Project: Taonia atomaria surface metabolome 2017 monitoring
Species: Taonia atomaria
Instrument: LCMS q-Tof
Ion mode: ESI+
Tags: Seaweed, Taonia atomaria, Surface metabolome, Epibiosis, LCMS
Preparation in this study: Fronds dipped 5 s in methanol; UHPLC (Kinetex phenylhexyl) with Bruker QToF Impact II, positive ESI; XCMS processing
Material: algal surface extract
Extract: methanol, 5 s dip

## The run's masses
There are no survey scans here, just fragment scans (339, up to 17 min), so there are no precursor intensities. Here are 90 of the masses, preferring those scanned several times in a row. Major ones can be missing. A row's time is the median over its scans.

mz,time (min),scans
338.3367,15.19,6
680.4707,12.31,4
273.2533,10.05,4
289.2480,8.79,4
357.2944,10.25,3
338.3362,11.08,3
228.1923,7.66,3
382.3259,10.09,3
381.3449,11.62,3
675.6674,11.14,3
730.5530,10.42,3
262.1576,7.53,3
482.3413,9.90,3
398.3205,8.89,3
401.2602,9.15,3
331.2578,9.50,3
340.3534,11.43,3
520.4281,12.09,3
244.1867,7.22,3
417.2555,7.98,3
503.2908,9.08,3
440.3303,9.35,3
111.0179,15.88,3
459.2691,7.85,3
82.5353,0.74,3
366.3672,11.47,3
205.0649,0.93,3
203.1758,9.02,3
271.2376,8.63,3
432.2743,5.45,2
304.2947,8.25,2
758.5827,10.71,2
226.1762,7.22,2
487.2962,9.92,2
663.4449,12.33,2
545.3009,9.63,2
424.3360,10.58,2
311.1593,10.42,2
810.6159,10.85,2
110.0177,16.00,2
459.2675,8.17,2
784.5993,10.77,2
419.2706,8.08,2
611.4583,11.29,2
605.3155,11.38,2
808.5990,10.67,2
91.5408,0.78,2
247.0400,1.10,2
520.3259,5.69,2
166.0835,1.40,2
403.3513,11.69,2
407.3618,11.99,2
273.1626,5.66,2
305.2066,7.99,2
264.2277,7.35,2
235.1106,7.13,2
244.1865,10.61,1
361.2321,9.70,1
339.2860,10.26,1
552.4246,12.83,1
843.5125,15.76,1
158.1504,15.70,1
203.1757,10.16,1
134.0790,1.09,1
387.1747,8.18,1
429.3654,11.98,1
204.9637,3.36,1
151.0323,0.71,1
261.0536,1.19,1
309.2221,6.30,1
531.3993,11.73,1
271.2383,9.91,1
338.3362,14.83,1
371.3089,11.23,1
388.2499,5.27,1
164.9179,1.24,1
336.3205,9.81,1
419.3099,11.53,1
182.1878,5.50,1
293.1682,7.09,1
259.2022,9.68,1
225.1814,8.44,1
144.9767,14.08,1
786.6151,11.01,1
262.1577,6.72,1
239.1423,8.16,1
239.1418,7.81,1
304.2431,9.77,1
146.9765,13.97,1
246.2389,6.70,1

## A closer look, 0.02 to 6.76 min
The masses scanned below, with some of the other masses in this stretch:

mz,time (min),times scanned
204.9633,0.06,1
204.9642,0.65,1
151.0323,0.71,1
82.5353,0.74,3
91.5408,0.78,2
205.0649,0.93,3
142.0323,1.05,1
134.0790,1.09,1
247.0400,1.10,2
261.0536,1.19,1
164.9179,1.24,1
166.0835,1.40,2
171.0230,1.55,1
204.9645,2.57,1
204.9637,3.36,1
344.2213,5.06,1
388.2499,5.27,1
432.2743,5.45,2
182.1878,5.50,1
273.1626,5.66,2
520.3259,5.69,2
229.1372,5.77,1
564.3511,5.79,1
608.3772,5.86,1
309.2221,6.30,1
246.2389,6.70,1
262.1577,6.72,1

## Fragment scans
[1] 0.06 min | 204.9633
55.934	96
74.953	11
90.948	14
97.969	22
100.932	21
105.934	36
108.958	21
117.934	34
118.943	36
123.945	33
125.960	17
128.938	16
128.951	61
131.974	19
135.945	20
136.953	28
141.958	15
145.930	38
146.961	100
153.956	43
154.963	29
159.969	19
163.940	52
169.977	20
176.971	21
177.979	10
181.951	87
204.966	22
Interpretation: Likely inorganic or metal-containing ion.

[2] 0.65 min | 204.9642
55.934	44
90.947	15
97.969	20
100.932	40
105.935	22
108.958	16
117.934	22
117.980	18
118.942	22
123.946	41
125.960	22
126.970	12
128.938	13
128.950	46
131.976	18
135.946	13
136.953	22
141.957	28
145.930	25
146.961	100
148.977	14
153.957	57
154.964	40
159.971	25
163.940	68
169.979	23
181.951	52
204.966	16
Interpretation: Likely inorganic or metal-containing ion.

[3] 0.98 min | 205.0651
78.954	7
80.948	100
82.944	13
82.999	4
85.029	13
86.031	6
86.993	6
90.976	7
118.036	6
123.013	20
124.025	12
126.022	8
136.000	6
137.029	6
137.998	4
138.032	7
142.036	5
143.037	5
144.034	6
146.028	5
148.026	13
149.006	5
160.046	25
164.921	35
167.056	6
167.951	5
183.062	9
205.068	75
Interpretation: Precursor loses CH3NO to 160.046. By mass alone: 85.029 C4H5O2+. No formula scored well. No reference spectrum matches.

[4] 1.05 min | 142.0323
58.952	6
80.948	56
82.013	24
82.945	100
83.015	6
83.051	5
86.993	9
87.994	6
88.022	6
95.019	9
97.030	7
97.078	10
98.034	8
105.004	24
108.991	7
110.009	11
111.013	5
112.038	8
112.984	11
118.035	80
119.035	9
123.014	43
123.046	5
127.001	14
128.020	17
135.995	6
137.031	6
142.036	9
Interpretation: Precursor loses C2H4O2 to 82.013. No formula scored well. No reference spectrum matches.

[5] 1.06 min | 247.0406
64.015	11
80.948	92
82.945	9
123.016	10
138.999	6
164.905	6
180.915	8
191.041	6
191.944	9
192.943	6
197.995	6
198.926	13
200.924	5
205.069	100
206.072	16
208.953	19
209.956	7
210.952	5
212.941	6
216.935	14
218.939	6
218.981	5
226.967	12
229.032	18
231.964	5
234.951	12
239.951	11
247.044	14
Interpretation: Likely inorganic or metal-containing ion.

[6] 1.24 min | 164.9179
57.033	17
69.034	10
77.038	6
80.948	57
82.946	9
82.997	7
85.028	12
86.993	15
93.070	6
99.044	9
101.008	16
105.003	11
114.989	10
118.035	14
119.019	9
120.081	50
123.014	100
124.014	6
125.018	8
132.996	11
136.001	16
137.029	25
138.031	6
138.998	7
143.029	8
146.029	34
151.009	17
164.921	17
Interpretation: No formula scored well. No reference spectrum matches.

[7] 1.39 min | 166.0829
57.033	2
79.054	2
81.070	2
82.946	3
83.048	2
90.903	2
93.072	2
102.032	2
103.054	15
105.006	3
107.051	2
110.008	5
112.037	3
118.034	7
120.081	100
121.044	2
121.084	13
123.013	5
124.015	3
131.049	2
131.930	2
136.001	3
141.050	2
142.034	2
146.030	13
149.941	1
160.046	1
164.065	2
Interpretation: C9H12NO2+; most likely C9H11NO2 as [M+H]+. No structure assigned.
Fragment ions: 103.054: C8H7+ (CH5NO2 lost); 120.081: C8H10N+ (CH2O2 lost)

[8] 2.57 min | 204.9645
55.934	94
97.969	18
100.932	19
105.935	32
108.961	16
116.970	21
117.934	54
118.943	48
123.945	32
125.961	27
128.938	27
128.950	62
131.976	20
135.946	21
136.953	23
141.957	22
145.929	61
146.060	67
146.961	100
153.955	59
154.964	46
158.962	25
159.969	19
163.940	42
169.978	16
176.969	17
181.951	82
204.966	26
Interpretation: Likely inorganic or metal-containing ion.

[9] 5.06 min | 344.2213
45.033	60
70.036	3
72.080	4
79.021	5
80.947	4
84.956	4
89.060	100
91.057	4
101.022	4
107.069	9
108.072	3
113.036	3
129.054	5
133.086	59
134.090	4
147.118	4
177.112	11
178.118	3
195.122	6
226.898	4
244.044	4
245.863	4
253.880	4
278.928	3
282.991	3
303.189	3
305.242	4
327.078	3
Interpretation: By mass alone: 133.086 C6H13O3+, 107.069 C4H11O3+, 89.060 C4H9O2+, 45.033 C2H5O+. Often a marker: 133.086 (polyethylene glycol unit), 89.060 (polyethylene glycol unit); isomers are possible. No formula scored well. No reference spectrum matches.

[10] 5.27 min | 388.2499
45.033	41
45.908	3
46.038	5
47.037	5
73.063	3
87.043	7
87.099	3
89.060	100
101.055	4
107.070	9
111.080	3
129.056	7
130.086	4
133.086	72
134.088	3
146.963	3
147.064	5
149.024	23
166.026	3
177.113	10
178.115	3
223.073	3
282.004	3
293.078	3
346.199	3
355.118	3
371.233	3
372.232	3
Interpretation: Likely Octaethylene glycol, OCCOCCOCCOCCOCCOCCOCCOCCO (C16H34O9, [M+NH4]+). Likely class: Organooxygen compounds.
Candidates for C16H34O9 [M+NH4]+, with the chance of each: Octaethylene glycol, OCCOCCOCCOCCOCCOCCOCCOCCO (0.84); something else (0.16)
Fragment ions: 45.033: C2H5O+; 89.060: C4H9O2+ (*CCOCCO); 107.070: C4H11O3+ (*OCCOCCO); 133.086: C6H13O3+ (*CCOCCOCCO); 147.064: C6H11O4+; 149.024: C8H5O3+; 177.113: C8H17O4+ (*CCOCCOCCOCCO)

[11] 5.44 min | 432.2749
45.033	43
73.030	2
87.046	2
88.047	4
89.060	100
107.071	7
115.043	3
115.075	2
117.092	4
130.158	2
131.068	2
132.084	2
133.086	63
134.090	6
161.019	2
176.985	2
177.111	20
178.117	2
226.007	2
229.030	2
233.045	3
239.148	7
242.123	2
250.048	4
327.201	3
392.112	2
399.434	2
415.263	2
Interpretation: Likely Nonaethylene glycol, OCCOCCOCCOCCOCCOCCOCCOCCOCCO (C18H38O10, [M+NH4]+). Likely class: Organooxygen compounds.
Candidates for C18H38O10 [M+NH4]+, with the chance of each: Nonaethylene glycol, OCCOCCOCCOCCOCCOCCOCCOCCOCCO (0.79); something else (0.21)
Fragment ions: 45.033: C2H5O+; 89.060: C4H9O2+ (*CCOCCO); 107.071: C4H11O3+ (*OCCOCCO); 133.086: C6H13O3+ (*CCOCCOCCO); 177.111: C8H17O4+ (*CCOCCOCCOCCO); 239.148: C10H23O6+ (*OCCOCCOCCOCCOCCO)

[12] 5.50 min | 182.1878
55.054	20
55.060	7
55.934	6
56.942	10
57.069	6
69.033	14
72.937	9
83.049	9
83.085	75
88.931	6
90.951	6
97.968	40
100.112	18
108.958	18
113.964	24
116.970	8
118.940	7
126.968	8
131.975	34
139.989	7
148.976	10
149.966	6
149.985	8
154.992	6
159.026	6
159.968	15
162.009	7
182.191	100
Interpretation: Composition C12H24N+; not identified further.

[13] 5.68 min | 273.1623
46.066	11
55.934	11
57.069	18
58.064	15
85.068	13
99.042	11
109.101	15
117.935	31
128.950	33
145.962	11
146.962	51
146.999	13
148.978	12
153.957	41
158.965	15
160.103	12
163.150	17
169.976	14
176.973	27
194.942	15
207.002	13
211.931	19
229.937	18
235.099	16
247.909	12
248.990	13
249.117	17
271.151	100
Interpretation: By mass alone: 109.101 C8H13+, 58.064 C3H8N+, 57.069 C4H9+, 46.066 C2H8N+. No formula scored well. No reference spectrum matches.

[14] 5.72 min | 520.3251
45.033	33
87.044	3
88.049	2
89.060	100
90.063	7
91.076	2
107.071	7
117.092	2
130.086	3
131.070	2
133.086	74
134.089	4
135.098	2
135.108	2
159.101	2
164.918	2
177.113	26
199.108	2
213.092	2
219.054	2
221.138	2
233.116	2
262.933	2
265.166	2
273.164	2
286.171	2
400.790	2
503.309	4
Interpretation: Likely undecaethylene glycol, OCCOCCOCCOCCOCCOCCOCCOCCOCCOCCOCCO (C22H46O12, [M+NH4]+). Likely class: Organooxygen compounds. A better scan would help confirm this.
Candidates for C22H46O12 [M+NH4]+, with the chance of each: undecaethylene glycol, OCCOCCOCCOCCOCCOCCOCCOCCOCCOCCOCCO (0.85); something else (0.15)
Fragment ions: 45.033: C2H5O+; 89.060: C4H9O2+ (*CCOCCO); 133.086: C6H13O3+ (*CCOCCOCCO); 177.113: C8H17O4+ (*CCOCCOCCOCCO); 503.309: C22H47O12+ (NH3 lost)

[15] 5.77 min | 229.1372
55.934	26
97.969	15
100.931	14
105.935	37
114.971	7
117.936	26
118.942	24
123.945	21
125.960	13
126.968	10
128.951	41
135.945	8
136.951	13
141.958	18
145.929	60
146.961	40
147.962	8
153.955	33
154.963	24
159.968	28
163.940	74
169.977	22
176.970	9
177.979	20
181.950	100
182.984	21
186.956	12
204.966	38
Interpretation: Likely inorganic or metal-containing ion.

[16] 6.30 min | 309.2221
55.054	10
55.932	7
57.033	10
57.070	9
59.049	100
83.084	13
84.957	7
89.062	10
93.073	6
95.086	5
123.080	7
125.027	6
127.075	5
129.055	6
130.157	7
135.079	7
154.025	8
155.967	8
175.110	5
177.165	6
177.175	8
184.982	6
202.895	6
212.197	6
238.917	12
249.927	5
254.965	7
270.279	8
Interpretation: By mass alone: 95.086 C7H11+, 59.049 C3H7O+, 57.070 C4H9+, 57.033 C3H5O+, 55.054 C4H7+. No formula scored well. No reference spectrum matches.

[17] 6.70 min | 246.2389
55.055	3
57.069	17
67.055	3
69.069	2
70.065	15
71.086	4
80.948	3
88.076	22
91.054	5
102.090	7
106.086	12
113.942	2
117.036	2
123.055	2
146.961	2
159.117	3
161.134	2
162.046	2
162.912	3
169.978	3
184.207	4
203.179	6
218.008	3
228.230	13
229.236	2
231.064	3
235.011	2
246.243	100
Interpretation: Precursor loses H2O to 228.230. No formula scored well. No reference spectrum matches.

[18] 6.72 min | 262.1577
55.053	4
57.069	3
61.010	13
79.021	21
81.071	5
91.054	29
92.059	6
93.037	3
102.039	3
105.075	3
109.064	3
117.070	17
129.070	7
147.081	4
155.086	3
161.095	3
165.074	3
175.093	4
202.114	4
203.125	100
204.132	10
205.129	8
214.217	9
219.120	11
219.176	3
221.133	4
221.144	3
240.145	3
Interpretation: By mass alone: 129.070 C10H9+, 117.070 C9H9+, 91.054 C7H7+. Often a marker: 91.054 (benzyl or tropylium); isomers are possible. No formula scored well. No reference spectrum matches.

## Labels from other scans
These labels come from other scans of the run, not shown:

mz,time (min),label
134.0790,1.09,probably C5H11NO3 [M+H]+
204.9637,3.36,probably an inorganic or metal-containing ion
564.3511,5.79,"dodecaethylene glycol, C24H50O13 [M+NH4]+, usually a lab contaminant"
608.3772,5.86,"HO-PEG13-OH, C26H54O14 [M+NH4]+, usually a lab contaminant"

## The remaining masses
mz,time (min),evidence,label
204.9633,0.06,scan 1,probably an inorganic or metal-containing ion
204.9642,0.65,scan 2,probably an inorganic or metal-containing ion
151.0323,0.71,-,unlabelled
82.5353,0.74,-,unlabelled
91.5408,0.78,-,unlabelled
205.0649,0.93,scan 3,unlabelled
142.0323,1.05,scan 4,unlabelled
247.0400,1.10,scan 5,probably an inorganic or metal-containing ion
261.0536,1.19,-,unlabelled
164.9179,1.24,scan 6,unlabelled
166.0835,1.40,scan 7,probably C9H11NO2 [M+H]+
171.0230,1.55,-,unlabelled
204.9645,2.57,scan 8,probably an inorganic or metal-containing ion
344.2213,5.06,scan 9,unlabelled
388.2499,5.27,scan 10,"likely Octaethylene glycol, C16H34O9 [M+NH4]+, usually a lab contaminant"
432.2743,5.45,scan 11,"likely Nonaethylene glycol, C18H38O10 [M+NH4]+, usually a lab contaminant"
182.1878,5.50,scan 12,probably C12H24N+
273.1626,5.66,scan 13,unlabelled
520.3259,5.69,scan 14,"likely undecaethylene glycol, C22H46O12 [M+NH4]+, usually a lab contaminant"
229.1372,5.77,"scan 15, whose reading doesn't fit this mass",unlabelled
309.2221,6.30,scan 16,unlabelled
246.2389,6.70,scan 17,unlabelled
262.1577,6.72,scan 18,unlabelled